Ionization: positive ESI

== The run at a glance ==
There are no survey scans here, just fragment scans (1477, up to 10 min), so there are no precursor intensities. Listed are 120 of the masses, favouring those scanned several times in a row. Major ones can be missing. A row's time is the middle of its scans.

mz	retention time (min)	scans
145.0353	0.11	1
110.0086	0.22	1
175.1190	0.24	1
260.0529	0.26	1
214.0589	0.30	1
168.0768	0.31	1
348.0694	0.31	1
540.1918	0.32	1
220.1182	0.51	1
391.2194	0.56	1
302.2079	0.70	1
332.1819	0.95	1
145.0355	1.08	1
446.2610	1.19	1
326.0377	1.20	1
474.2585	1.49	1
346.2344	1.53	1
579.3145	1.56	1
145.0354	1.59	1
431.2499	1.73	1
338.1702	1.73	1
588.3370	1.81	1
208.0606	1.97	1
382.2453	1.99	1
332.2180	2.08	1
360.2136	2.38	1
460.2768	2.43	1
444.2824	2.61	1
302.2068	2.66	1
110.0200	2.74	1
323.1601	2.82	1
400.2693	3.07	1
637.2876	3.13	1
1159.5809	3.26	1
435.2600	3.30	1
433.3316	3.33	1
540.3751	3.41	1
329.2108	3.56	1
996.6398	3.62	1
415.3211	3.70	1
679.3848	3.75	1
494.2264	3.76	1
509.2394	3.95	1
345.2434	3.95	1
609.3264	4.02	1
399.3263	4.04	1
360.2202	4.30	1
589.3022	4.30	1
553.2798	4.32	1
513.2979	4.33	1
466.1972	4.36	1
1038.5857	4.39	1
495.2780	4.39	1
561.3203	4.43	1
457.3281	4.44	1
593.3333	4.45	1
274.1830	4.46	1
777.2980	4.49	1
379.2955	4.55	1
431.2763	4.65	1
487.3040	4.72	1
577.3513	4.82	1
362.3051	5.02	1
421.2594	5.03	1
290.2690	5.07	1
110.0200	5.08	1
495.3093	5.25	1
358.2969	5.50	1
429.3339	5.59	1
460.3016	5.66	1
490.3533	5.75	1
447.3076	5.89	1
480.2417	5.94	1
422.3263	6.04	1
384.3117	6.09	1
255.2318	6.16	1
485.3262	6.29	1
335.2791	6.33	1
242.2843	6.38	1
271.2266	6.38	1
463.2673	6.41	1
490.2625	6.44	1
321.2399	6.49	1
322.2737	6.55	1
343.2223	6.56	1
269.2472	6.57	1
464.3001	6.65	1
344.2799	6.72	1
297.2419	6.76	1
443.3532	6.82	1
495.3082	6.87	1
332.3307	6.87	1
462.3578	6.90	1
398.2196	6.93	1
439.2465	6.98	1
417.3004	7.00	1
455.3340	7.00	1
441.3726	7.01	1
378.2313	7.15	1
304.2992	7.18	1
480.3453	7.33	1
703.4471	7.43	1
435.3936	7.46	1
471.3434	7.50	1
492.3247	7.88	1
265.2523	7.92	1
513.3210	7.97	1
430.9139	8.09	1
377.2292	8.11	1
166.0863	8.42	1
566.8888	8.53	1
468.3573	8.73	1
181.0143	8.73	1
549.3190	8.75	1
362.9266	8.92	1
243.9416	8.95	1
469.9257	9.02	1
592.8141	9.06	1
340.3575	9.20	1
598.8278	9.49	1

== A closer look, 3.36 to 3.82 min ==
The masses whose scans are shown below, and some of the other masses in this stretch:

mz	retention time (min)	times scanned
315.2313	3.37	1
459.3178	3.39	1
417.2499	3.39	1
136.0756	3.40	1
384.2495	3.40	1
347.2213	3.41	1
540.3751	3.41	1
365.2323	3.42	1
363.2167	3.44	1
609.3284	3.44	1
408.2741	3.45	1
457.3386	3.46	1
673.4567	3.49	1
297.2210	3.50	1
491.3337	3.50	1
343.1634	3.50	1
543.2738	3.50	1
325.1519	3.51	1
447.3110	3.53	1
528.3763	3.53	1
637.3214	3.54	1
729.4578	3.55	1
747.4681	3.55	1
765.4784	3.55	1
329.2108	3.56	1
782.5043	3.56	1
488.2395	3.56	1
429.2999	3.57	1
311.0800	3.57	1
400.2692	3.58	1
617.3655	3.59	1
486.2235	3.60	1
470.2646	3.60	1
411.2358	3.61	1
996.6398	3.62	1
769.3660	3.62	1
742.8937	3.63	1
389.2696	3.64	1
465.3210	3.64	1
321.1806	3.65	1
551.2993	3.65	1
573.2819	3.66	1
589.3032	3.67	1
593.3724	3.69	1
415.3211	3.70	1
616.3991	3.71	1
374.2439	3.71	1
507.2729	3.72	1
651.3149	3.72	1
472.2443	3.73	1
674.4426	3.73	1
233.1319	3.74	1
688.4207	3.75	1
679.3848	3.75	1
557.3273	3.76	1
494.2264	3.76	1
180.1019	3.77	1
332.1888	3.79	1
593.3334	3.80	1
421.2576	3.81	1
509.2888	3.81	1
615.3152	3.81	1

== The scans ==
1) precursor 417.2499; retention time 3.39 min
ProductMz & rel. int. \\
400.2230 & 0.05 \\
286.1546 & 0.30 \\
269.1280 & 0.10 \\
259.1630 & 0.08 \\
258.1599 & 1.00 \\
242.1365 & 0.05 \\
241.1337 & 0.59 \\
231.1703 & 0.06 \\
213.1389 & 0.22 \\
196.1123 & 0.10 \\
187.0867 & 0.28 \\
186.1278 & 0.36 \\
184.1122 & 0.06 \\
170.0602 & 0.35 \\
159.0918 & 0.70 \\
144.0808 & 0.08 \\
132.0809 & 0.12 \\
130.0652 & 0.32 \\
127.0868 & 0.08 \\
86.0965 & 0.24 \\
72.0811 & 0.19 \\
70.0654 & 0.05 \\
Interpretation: Tentatively CCC(C)C(NC(=O)C(NC(=O)C(N)Cc1c[nH]c2ccccc12)C(C)C)C(=O)O or a related isomer (C22H32N4O4, [M+H]+).
Possible structures for C22H32N4O4 [M+H]+ (probability): 37% CCC(C)C(NC(=O)C(NC(=O)C(N)Cc1c[nH]c2ccccc12)C(C)C)C(=O)O | 17% CC(C)CC(NC(=O)C(NC(=O)C(N)Cc1c[nH]c2ccccc12)C(C)C)C(=O)O | 46% none of these
Assigned peaks: 400.2230 C22H30N3O4+ (NH3 lost) | 286.1546 C16H20N3O2+ | 269.1280 C16H17N2O2+ | 258.1599 C15H20N3O+ | 241.1337 C15H17N2O+ | 231.1703 C11H23N2O3+ | 213.1389 C14H17N2+ | 196.1123 C14H14N+ | 187.0867 C11H11N2O+ | 186.1278 C13H16N+ | 184.1122 C13H14N+ | 170.0602 C11H8NO+ | 159.0918 C10H11N2+ | 144.0808 C10H10N+ | 132.0809 C9H10N+ | 130.0652 C9H8N+ | 127.0868 C6H11N2O+ | 86.0965 C5H12N+ | 72.0811 C4H10N+ | 70.0654 C4H8N+

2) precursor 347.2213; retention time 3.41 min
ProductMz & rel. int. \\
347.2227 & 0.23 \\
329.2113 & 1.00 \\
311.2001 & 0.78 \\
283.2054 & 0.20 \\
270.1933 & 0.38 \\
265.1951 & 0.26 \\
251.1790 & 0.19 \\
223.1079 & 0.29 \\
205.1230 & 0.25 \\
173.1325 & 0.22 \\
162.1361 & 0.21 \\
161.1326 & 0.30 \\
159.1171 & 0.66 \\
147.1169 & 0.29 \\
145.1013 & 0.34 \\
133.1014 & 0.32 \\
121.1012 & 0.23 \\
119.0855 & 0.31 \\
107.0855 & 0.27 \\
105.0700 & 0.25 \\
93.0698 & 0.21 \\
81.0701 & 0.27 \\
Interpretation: Precursor loses H2O to 329.2113, 2 H2O to 311.2001, CH2O2 + H2O to 283.2054. Small ions: 173.1325 C13H17+, 161.1326 C12H17+, 159.1171 C12H15+, 147.1169 C11H15+, 145.1013 C11H13+, 133.1014 C10H13+, 121.1012 C9H13+, 119.0855 C9H11+, 107.0855 C8H11+, 105.0700 C8H9+, 93.0698 C7H9+, 81.0701 C6H9+.

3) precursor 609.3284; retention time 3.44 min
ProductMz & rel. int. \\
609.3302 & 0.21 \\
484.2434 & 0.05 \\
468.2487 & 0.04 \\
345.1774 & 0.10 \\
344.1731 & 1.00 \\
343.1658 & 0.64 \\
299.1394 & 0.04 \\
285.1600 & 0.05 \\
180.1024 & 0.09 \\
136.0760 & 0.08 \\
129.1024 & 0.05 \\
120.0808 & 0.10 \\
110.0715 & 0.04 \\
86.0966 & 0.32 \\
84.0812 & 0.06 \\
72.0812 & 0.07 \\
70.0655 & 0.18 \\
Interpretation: Best ion formula, uncertain: C33H45N4O7+.
Assigned peaks: 609.3302 C33H45N4O7+ precursor | 484.2434 C26H34N3O6+ | 468.2487 C26H34N3O5+ | 344.1731 C19H24N2O4+• | 343.1658 C19H23N2O4+ | 299.1394 C17H19N2O3+ | 285.1600 C17H21N2O2+ | 180.1024 C10H14NO2+ | 136.0760 C8H10NO+ | 129.1024 C6H13N2O+ | 120.0808 C8H10N+ | 110.0715 C5H8N3+ | 86.0966 C5H12N+ | 84.0812 C5H10N+ | 72.0812 C4H10N+ | 70.0655 C4H8N+

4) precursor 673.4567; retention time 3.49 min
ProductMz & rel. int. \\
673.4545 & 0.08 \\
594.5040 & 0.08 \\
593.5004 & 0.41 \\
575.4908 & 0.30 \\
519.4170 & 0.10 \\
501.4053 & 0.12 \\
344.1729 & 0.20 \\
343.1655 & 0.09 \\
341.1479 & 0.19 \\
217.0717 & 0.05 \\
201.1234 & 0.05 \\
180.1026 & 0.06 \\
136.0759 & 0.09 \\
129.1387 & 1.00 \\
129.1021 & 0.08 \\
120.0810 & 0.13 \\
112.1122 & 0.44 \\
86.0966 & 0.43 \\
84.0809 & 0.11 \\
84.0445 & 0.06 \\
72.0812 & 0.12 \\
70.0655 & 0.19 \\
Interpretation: Best ion formula, uncertain: C34H65N4O7S+.
Assigned peaks: 673.4545 C34H65N4O7S+ precursor | 593.5004 C34H65N4O4+ (SO3 lost) | 575.4908 C34H63N4O3+ (H2O4S lost) | 501.4053 C31H53N2O3+ | 201.1234 C9H17N2O3+ | 180.1026 C10H14NO2+ | 136.0759 C8H10NO+ | 129.1387 C7H17N2+ | 129.1021 C6H13N2O+ | 120.0810 C8H10N+ | 112.1122 C7H14N+ | 86.0966 C5H12N+ | 84.0809 C5H10N+ | 84.0445 C4H6NO+ | 72.0812 C4H10N+ | 70.0655 C4H8N+

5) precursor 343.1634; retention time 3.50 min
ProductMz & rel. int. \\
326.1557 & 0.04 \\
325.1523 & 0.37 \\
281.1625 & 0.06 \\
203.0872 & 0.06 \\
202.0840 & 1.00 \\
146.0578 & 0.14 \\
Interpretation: Best ion formula, uncertain: C17H24N2NaO4+. Another ion of the same compound would help confirm this.
Assigned peaks: 325.1523 C17H22N2NaO3+ (H2O lost) | 281.1625 C16H22N2NaO+ (CH2O3 lost) | 202.0840 C10H13NNaO2+ | 146.0578 C7H9NNaO+

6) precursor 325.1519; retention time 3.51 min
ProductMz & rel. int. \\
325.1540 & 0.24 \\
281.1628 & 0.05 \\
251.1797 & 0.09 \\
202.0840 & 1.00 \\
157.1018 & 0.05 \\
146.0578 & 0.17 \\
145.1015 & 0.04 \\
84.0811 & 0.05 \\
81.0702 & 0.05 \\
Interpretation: Best ion formula, uncertain: C17H22N2NaO3+.
Assigned peaks: 325.1540 C17H22N2NaO3+ precursor | 281.1628 C16H22N2NaO+ (CO2 lost) | 202.0840 C10H13NNaO2+ | 157.1018 C12H13+ | 146.0578 C7H9NNaO+ | 145.1015 C11H13+ | 84.0811 C5H10N+ | 81.0702 C6H9+

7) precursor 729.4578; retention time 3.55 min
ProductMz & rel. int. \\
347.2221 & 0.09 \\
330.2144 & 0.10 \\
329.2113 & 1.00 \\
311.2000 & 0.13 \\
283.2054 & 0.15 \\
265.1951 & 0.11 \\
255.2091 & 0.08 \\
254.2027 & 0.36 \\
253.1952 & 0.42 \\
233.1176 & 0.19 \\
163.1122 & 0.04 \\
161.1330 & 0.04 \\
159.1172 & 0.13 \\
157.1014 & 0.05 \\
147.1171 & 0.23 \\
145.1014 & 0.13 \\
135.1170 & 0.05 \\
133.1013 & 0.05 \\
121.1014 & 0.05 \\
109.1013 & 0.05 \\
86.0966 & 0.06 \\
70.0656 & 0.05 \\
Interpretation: Best ion formula, uncertain: C42H65O10+.
Assigned peaks: 347.2221 C21H31O4+ | 329.2113 C21H29O3+ | 311.2000 C21H27O2+ | 283.2054 C20H27O+ | 265.1951 C20H25+ | 254.2027 C19H26+• | 253.1952 C19H25+ | 233.1176 C14H17O3+ | 163.1122 C11H15O+ | 161.1330 C12H17+ | 159.1172 C12H15+ | 157.1014 C12H13+ | 147.1171 C11H15+ | 145.1014 C11H13+ | 135.1170 C10H15+ | 133.1013 C10H13+ | 121.1014 C9H13+ | 109.1013 C8H13+

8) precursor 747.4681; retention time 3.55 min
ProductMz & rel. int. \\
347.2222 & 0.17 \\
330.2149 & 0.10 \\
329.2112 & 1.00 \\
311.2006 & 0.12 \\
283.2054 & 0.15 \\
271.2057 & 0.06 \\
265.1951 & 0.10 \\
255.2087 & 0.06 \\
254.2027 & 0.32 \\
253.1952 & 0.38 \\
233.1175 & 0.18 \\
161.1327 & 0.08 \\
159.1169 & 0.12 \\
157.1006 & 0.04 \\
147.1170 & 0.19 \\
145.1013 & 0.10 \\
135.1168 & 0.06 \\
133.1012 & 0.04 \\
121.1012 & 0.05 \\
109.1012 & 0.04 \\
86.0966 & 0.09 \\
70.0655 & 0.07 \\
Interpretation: Best ion formula, uncertain: C42H67O11+.
Assigned peaks: 347.2222 C21H31O4+ | 329.2112 C21H29O3+ | 311.2006 C21H27O2+ | 283.2054 C20H27O+ | 271.2057 C19H27O+ | 265.1951 C20H25+ | 254.2027 C19H26+• | 253.1952 C19H25+ | 233.1175 C14H17O3+ | 161.1327 C12H17+ | 159.1169 C12H15+ | 157.1006 C12H13+ | 147.1170 C11H15+ | 145.1013 C11H13+ | 135.1168 C10H15+ | 133.1012 C10H13+ | 121.1012 C9H13+ | 109.1012 C8H13+

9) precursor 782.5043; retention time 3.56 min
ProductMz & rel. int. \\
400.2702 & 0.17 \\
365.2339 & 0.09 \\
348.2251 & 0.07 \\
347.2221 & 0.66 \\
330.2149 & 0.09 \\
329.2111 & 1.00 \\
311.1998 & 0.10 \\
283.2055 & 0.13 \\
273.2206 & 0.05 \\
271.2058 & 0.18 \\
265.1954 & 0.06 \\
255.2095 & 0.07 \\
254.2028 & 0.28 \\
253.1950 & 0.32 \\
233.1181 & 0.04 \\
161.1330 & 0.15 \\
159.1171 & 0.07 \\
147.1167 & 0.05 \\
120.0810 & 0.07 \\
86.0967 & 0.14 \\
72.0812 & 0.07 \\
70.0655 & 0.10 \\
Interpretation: Best ion formula, uncertain: C42H72NO12+. Another ion of the same compound would help confirm this.
Assigned peaks: 400.2702 C21H38NO6+ | 365.2339 C21H33O5+ | 347.2221 C21H31O4+ | 329.2111 C21H29O3+ | 311.1998 C21H27O2+ | 283.2055 C20H27O+ | 273.2206 C19H29O+ | 271.2058 C19H27O+ | 265.1954 C20H25+ | 255.2095 C19H27+ | 254.2028 C19H26+• | 253.1950 C19H25+ | 233.1181 C14H17O3+ | 161.1330 C12H17+ | 159.1171 C12H15+ | 147.1167 C11H15+ | 120.0810 C8H10N+ | 86.0967 C5H12N+ | 72.0812 C4H10N+ | 70.0655 C4H8N+

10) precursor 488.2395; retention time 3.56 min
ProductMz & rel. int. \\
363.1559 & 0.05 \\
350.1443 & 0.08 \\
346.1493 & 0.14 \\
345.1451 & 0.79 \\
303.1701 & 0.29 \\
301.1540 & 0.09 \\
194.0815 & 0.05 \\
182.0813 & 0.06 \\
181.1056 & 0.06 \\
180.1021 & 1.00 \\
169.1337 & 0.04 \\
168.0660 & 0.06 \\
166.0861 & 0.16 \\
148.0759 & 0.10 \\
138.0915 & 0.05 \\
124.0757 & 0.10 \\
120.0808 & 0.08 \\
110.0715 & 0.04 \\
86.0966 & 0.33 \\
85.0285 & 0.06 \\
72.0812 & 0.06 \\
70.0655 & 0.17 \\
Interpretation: Ranked ion formulas (unconfirmed): C25H34N3O7+ 0.52. The first would be C25H33N3O7 as [M+H]+. If C25H34N3O7+: fragments: 363.1559 C18H23N2O6+, 345.1451 C18H21N2O5+, 303.1701 C17H23N2O3+, 301.1540 C17H21N2O3+, 194.0815 C10H12NO3+, 182.0813 C9H12NO3+, 180.1021 C10H14NO2+, 169.1337 C9H17N2O+, 168.0660 C8H10NO3+, 166.0861 C9H12NO2+, 148.0759 C9H10NO+, 138.0915 C8H12NO+, 124.0757 C7H10NO+, 120.0808 C8H10N+, 110.0715 C5H8N3+, 86.0966 C5H12N+, 85.0285 C4H5O2+, 72.0812 C4H10N+, 70.0655 C4H8N+.

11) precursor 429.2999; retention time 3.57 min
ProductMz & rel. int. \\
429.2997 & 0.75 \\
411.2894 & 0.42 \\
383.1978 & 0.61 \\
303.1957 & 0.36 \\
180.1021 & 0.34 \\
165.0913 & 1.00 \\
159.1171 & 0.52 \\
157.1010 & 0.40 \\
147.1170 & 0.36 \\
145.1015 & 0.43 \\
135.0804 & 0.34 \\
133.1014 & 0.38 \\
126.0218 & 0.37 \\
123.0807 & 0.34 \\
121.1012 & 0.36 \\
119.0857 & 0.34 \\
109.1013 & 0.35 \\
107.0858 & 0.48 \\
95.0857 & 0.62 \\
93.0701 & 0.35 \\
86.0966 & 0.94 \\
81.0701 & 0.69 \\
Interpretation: Precursor loses H2O to 411.2894. Small ions: 159.1171 C12H15+, 157.1010 C12H13+, 147.1170 C11H15+, 145.1015 C11H13+, 133.1014 C10H13+, 121.1012 C9H13+, 119.0857 C9H11+, 109.1013 C8H13+, 107.0858 C8H11+, 95.0857 C7H11+, 93.0701 C7H9+, 86.0966 C5H12N+, 81.0701 C6H9+. Often a marker: 86.0966 (leucine or isoleucine immonium); isomers are possible.

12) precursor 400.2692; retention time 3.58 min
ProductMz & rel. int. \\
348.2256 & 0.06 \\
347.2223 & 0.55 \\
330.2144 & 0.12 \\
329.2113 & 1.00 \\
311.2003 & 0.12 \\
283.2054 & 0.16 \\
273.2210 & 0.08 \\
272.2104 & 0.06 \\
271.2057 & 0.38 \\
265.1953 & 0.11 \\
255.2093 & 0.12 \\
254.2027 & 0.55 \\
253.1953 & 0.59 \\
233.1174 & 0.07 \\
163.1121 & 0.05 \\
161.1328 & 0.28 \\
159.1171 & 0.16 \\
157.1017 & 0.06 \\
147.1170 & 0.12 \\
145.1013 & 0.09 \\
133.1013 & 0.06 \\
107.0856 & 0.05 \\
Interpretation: Tentatively CC12CCC(O)CC1CCC1C2C(O)CC2(C)C1CCC2(O)C(O)C(=O)O or a related isomer (C21H34O6, [M+NH4]+). Likely class: Steroids and steroid derivatives.
Possible structures for C21H34O6 [M+NH4]+ (probability): 25% CC12CCC(O)CC1CCC1C2C(O)CC2(C)C1CCC2(O)C(O)C(=O)O | 75% none of these
Assigned peaks: 347.2223 C21H31O4+ (2 H2O + NH3 lost) | 329.2113 C21H29O3+ | 311.2003 C21H27O2+ | 283.2054 C20H27O+ | 273.2210 C19H29O+ | 271.2057 C19H27O+ | 265.1953 C20H25+ | 254.2027 C19H26+• | 253.1953 C19H25+ | 163.1121 C11H15O+ | 161.1328 C12H17+ | 159.1171 C12H15+ | 157.1017 C12H13+ | 147.1170 C11H15+ | 145.1013 C11H13+ | 133.1013 C10H13+ | 107.0856 C8H11+

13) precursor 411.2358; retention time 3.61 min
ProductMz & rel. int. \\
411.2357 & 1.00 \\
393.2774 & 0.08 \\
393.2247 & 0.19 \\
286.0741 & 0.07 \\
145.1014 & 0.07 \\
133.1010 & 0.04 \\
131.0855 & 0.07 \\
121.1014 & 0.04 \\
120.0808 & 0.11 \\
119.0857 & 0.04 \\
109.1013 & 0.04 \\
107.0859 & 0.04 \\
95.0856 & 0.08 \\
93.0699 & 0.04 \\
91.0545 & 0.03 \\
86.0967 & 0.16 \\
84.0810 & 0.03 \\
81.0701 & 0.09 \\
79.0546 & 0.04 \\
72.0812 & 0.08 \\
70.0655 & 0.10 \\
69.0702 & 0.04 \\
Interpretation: Precursor loses H2O to 393.2247. Small ions: 145.1014 C11H13+, 133.1010 C10H13+, 131.0855 C10H11+, 121.1014 C9H13+, 120.0808 C8H10N+, 119.0857 C9H11+, 109.1013 C8H13+, 107.0859 C8H11+, 95.0856 C7H11+, 93.0699 C7H9+, 91.0545 C7H7+, 86.0967 C5H12N+, 84.0810 C5H10N+, 81.0701 C6H9+, 79.0546 C6H7+, 72.0812 C4H10N+, 70.0655 C4H8N+, 69.0702 C5H9+. Often a marker: 120.0808 (phenylalanine immonium), 91.0545 (benzyl or tropylium), 86.0967 (leucine or isoleucine immonium); isomers are possible. Ranked ion formulas (unconfirmed): C17H35N2O9+ 0.17.

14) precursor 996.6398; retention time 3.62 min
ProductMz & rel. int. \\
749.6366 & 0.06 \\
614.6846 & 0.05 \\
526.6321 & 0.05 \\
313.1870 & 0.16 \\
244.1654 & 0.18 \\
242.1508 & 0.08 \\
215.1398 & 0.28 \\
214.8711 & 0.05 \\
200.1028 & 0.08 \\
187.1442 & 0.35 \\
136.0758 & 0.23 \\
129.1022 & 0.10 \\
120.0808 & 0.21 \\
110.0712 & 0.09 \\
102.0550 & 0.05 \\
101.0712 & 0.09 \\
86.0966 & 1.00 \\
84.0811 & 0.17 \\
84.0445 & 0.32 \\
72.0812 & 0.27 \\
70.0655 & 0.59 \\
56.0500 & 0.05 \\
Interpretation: Small ions: 120.0808 C8H10N+, 101.0712 C4H9N2O+, 86.0966 C5H12N+, 84.0811 C5H10N+, 84.0445 C4H6NO+, 72.0812 C4H10N+, 70.0655 C4H8N+, 56.0500 C3H6N+. Often a marker: 120.0808 (phenylalanine immonium), 86.0966 (leucine or isoleucine immonium), 84.0811 (lysine or pipecolate immonium); isomers are possible.

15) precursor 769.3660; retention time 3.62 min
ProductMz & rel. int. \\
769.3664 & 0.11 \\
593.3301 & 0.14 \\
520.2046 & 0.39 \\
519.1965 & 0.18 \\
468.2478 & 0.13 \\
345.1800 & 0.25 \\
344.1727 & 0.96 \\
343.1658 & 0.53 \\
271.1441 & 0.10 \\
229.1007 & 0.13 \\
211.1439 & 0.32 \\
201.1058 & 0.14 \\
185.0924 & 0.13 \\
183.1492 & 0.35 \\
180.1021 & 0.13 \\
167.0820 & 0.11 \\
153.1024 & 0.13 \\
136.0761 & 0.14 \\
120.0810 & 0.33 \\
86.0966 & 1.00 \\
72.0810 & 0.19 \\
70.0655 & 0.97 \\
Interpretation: Small ions: 136.0761 C8H10NO+, 120.0810 C8H10N+, 86.0966 C5H12N+, 72.0810 C4H10N+, 70.0655 C4H8N+. Often a marker: 120.0810 (phenylalanine immonium), 86.0966 (leucine or isoleucine immonium), 70.0655 (proline immonium); isomers are possible.

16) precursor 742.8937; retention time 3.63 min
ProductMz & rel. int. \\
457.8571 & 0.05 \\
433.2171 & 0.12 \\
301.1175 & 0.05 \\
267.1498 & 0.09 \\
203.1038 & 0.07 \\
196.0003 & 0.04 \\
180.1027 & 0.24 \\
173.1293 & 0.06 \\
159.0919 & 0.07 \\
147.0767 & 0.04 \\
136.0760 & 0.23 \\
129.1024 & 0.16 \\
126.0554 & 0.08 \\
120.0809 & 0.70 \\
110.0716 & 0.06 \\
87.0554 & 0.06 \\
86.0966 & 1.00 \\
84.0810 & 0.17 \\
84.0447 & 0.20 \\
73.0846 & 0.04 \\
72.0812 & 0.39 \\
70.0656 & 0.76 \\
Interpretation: Small ions: 159.0919 C10H11N2+, 136.0760 C8H10NO+, 126.0554 C6H8NO2+, 120.0809 C8H10N+, 87.0554 C3H7N2O+, 86.0966 C5H12N+, 84.0810 C5H10N+, 84.0447 C4H6NO+, 72.0812 C4H10N+, 70.0656 C4H8N+. Often a marker: 136.0760 (tyrosine immonium), 120.0809 (phenylalanine immonium), 86.0966 (leucine or isoleucine immonium); isomers are possible.

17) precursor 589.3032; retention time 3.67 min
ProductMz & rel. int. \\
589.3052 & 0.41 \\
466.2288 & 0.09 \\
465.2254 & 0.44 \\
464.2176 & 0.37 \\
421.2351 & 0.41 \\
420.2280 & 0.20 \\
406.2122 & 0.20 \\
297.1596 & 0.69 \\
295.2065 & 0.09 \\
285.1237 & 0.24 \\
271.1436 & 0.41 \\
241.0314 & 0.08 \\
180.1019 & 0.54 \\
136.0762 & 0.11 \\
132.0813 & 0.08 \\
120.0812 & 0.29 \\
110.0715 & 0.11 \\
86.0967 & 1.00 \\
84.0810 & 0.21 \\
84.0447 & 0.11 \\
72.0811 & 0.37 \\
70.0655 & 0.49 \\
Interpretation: Best ion formula, uncertain: C33H41N4O6+.
Possible structures for C33H40N4O6 [M+H]+ (probability): 14% C=CC1=C(C)C(CC2=NC(=Cc3[nH]c(CC4NC(=O)C(C)=C4CC)c(C)c3CCC(=O)O)C(CCC(=O)O)=C2C)NC1=O | 86% none of these
Assigned peaks: 589.3052 C33H41N4O6+ precursor | 465.2254 C28H33O6+ | 464.2176 C26H30N3O5+ | 420.2280 C25H30N3O3+ | 406.2122 C24H28N3O3+ | 297.1596 C18H21N2O2+ | 295.2065 C21H27O+ | 285.1237 C16H17N2O3+ | 271.1436 C16H19N2O2+ | 180.1019 C10H14NO2+ | 136.0762 C8H10NO+ | 132.0813 C9H10N+ | 120.0812 C8H10N+ | 110.0715 C5H8N3+ | 86.0967 C5H12N+ | 84.0810 C5H10N+ | 84.0447 C4H6NO+ | 72.0811 C4H10N+ | 70.0655 C4H8N+

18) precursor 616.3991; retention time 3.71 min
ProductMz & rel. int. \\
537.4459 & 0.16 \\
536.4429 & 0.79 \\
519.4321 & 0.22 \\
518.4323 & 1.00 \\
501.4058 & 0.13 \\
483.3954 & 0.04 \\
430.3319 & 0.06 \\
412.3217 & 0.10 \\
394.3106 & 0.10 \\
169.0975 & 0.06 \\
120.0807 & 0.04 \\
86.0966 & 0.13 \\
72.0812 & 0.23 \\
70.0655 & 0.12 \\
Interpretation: C31H58N3O7S+; most likely C31H57N3O7S as [M+H]+. No structure assigned. Likely class: Steroids and steroid derivatives.
Possible structures for C31H57N3O7S [M+H]+ (probability): 7% CC(CCC(=O)NCCCCNCCCN)C1CCC2C3C(O)CC4CC(OS(=O)(=O)O)CCC4(C)C3CC(O)C12C (in silico) | 7% CC(CCC(=O)NCCCNCCCCN)C1CCC2C3C(O)CC4CC(OS(=O)(=O)O)CCC4(C)C3CC(O)C12C (in silico) | 86% none of these
Assigned peaks: 536.4429 C31H58N3O4+ (SO3 lost) | 518.4323 C31H56N3O3+ (H2O4S lost) | 501.4058 C28H57N2O3S+ | 483.3954 C28H55N2O2S+ | 430.3319 C27H44NO3+ | 394.3106 C19H44N3O3S+ | 169.0975 C8H13N2O2+ | 120.0807 C8H10N+ | 86.0966 C5H12N+ | 72.0812 C4H10N+ | 70.0655 C4H8N+

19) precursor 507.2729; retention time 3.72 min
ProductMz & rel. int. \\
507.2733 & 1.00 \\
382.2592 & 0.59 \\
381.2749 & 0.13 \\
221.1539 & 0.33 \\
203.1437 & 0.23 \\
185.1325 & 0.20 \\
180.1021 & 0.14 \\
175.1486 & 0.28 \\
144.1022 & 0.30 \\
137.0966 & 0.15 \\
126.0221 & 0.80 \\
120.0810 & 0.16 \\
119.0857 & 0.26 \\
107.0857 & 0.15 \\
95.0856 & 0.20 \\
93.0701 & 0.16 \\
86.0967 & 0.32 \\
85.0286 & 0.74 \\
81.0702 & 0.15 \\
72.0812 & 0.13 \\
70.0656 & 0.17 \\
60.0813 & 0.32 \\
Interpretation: C23H43N2O8S+; most likely C23H42N2O8S as [M+H]+. No structure assigned.
Possible structures for C23H42N2O8S [M+H]+ (probability): 11% C[N+](C)(C)CC(CC(=O)[O-])OC(=O)CCCCCCCC=CCCCC(=O)NCCS(=O)(=O)O (in silico) | 89% none of these
Assigned peaks: 507.2733 C23H43N2O8S+ precursor | 382.2592 C21H36NO5+ | 381.2749 C21H37N2O4+ | 221.1539 C14H21O2+ | 203.1437 C14H19O+ | 185.1325 C14H17+ | 180.1021 C10H14NO2+ | 175.1486 C13H19+ | 144.1022 C7H14NO2+ | 137.0966 C9H13O+ | 126.0221 C2H8NO3S+ | 120.0810 C8H10N+ | 119.0857 C9H11+ | 107.0857 C8H11+ | 95.0856 C7H11+ | 93.0701 C7H9+ | 86.0967 C5H12N+ | 85.0286 C4H5O2+ | 81.0702 C6H9+ | 72.0812 C4H10N+ | 70.0656 C4H8N+ | 60.0813 C3H10N+

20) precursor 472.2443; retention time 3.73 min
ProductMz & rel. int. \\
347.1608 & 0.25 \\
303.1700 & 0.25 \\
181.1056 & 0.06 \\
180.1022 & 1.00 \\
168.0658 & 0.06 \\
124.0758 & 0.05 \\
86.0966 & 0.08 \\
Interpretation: Small ions: 86.0966 C5H12N+. Ranked ion formulas (unconfirmed): C25H34N3O6+ 0.28.

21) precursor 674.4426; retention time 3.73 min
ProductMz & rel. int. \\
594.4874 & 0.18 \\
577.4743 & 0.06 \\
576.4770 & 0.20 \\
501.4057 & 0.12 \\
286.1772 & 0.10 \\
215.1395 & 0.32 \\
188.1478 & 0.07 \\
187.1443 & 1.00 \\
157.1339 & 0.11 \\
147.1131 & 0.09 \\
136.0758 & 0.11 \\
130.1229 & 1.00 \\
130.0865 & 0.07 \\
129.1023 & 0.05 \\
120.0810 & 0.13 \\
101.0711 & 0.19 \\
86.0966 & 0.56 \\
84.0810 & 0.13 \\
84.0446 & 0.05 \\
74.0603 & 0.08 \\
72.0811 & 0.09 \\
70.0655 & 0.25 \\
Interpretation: Precursor loses SO3 to 594.4874. Small ions: 120.0810 C8H10N+, 101.0711 C4H9N2O+, 86.0966 C5H12N+, 84.0810 C5H10N+, 84.0446 C4H6NO+, 74.0603 C3H8NO+, 72.0811 C4H10N+, 70.0655 C4H8N+. Often a marker: 86.0966 (leucine or isoleucine immonium), 70.0655 (proline immonium); isomers are possible.

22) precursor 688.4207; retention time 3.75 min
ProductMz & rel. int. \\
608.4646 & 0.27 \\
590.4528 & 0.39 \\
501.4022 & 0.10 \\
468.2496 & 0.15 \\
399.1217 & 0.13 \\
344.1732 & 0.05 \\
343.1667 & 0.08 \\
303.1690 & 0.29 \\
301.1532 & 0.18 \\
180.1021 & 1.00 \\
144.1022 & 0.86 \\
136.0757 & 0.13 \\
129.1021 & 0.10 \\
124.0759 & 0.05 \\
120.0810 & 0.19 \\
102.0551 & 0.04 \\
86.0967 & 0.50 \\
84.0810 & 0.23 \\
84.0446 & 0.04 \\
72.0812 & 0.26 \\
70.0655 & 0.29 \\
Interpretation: Precursor loses SO3 to 608.4646. Small ions: 120.0810 C8H10N+, 86.0967 C5H12N+, 84.0810 C5H10N+, 72.0812 C4H10N+, 70.0655 C4H8N+. Often a marker: 120.0810 (phenylalanine immonium), 86.0967 (leucine or isoleucine immonium), 84.0810 (lysine or pipecolate immonium); isomers are possible.

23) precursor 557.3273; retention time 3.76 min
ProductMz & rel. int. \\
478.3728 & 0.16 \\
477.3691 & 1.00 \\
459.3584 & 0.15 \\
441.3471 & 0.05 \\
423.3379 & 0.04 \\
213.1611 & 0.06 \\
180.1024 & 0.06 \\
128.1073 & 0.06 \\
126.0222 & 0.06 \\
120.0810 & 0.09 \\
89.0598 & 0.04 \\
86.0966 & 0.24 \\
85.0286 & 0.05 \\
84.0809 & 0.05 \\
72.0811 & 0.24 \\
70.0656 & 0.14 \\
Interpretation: Precursor loses SO3 to 477.3691. Small ions: 120.0810 C8H10N+, 86.0966 C5H12N+, 72.0811 C4H10N+, 70.0656 C4H8N+. Often a marker: 86.0966 (leucine or isoleucine immonium); isomers are possible.

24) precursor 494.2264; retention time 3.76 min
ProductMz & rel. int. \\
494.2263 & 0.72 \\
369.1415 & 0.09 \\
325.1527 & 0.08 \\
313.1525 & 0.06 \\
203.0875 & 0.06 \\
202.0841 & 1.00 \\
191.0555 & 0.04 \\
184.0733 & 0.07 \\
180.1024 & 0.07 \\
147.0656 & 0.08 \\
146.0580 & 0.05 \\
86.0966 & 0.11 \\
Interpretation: Best ion formula, uncertain: C25H33N3NaO6+. Another ion of the same compound would help confirm this.
Assigned peaks: 494.2263 C25H33N3NaO6+ precursor | 369.1415 C18H22N2NaO5+ | 325.1527 C17H22N2NaO3+ | 313.1525 C16H22N2NaO3+ | 202.0841 C10H13NNaO2+ | 191.0555 C7H11O6+ | 180.1024 C10H14NO2+ | 147.0656 C6H11O4+ | 146.0580 C7H9NNaO+ | 86.0966 C5H12N+

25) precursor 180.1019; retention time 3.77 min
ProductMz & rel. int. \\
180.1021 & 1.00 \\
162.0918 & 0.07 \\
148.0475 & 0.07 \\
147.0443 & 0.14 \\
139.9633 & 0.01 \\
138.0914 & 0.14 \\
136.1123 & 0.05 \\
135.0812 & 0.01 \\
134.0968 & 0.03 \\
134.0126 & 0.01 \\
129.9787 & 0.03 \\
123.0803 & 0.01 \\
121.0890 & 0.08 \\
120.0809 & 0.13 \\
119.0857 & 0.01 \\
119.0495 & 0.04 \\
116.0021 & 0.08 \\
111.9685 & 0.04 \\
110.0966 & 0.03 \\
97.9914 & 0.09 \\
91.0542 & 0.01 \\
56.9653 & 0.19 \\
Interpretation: Ion formula C10H14NO2+; adduct and structure open.

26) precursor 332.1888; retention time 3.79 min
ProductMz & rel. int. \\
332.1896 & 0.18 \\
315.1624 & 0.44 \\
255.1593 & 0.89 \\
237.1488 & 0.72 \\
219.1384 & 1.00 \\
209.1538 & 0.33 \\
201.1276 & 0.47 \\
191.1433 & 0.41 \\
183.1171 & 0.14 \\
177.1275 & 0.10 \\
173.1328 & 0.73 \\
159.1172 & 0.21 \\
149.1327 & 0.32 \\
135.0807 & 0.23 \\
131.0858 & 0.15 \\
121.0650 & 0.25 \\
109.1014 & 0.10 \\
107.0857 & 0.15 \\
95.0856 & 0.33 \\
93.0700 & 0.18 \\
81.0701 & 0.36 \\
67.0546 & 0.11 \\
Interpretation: Ion formula C16H30NO4S+; adduct and structure open.
Assigned peaks: 332.1896 C16H30NO4S+ precursor | 315.1624 C16H27O4S+ (NH3 lost) | 255.1593 C14H23O4+ (C2H7NS lost) | 237.1488 C14H21O3+ | 219.1384 C14H19O2+ | 209.1538 C13H21O2+ | 201.1276 C14H17O+ | 191.1433 C13H19O+ | 183.1171 C14H15+ | 177.1275 C12H17O+ | 173.1328 C13H17+ | 159.1172 C12H15+ | 149.1327 C11H17+ | 135.0807 C9H11O+ | 131.0858 C10H11+ | 121.0650 C8H9O+ | 109.1014 C8H13+ | 107.0857 C8H11+ | 95.0856 C7H11+ | 93.0700 C7H9+ | 81.0701 C6H9+ | 67.0546 C5H7+

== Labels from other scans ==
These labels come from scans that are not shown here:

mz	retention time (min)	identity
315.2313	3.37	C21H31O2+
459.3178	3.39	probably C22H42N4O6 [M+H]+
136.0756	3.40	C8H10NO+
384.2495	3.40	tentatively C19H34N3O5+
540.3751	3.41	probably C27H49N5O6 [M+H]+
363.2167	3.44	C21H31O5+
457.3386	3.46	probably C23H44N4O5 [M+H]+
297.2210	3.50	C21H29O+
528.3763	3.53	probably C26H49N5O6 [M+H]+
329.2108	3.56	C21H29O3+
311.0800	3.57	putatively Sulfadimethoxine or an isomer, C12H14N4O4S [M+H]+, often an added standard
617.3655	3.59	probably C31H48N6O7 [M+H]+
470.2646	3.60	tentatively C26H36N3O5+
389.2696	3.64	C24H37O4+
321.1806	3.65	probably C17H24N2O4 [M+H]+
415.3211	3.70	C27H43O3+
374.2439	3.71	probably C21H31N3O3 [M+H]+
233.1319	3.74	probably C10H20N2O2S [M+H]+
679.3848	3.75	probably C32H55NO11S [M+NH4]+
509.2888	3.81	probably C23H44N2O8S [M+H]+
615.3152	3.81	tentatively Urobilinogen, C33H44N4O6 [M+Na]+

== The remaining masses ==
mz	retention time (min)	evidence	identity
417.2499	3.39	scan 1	tentatively CCC(C)C(NC(=O)C(NC(=O)C(N)Cc1c[nH]c2ccccc12)C(C)C)C(=O)O or an isomer, C22H32N4O4 [M+H]+
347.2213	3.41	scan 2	unknown
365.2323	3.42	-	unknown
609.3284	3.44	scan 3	tentatively C33H45N4O7+
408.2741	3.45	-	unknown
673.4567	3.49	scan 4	tentatively C34H65N4O7S+
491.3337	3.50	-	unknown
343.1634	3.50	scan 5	tentatively C17H24N2NaO4+
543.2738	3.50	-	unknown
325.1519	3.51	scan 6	tentatively C17H22N2NaO3+
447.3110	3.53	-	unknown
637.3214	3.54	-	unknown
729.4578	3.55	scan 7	tentatively C42H65O10+
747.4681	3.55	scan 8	tentatively C42H67O11+
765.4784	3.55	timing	probably [2M+H]+ of the molecule that gives 400.2692 (C21H34O6)
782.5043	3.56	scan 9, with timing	probably [2M+NH4]+ of the molecule that gives 400.2692 (C21H34O6)
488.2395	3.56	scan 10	unknown
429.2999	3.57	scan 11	unknown
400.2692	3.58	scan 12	tentatively CC12CCC(O)CC1CCC1C2C(O)CC2(C)C1CCC2(O)C(O)C(=O)O or an isomer, C21H34O6 [M+NH4]+
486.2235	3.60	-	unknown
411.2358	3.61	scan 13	unknown
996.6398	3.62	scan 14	unknown
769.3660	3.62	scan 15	unknown
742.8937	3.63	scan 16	unknown
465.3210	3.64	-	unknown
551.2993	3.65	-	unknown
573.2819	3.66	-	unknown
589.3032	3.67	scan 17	tentatively C33H41N4O6+
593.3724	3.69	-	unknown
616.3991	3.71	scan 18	probably C31H57N3O7S [M+H]+
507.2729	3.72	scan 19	probably C23H42N2O8S [M+H]+
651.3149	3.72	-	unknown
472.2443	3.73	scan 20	unknown
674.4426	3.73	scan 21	unknown
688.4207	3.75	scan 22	unknown
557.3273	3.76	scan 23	unknown
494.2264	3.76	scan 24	tentatively C25H33N3NaO6+
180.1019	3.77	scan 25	probably C10H14NO2+
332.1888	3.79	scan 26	C16H30NO4S+
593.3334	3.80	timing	probably [M+H]+ of the molecule that gives 615.3152 (tentatively Urobilinogen)
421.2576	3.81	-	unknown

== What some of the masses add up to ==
- At 3.58 min, 3 masses probably come from one molecule, tentatively CC12CCC(O)CC1CCC1C2C(O)CC2(C)C1CCC2(O)C(O)C(=O)O or an isomer (C21H34O6): 400.2692 [M+NH4]+, 765.4784 [2M+H]+ and 782.5043 [2M+NH4]+.
- At 3.81 min, 2 masses probably come from one molecule, tentatively Urobilinogen (C33H44N4O6): 615.3152 [M+Na]+ and 593.3334 [M+H]+.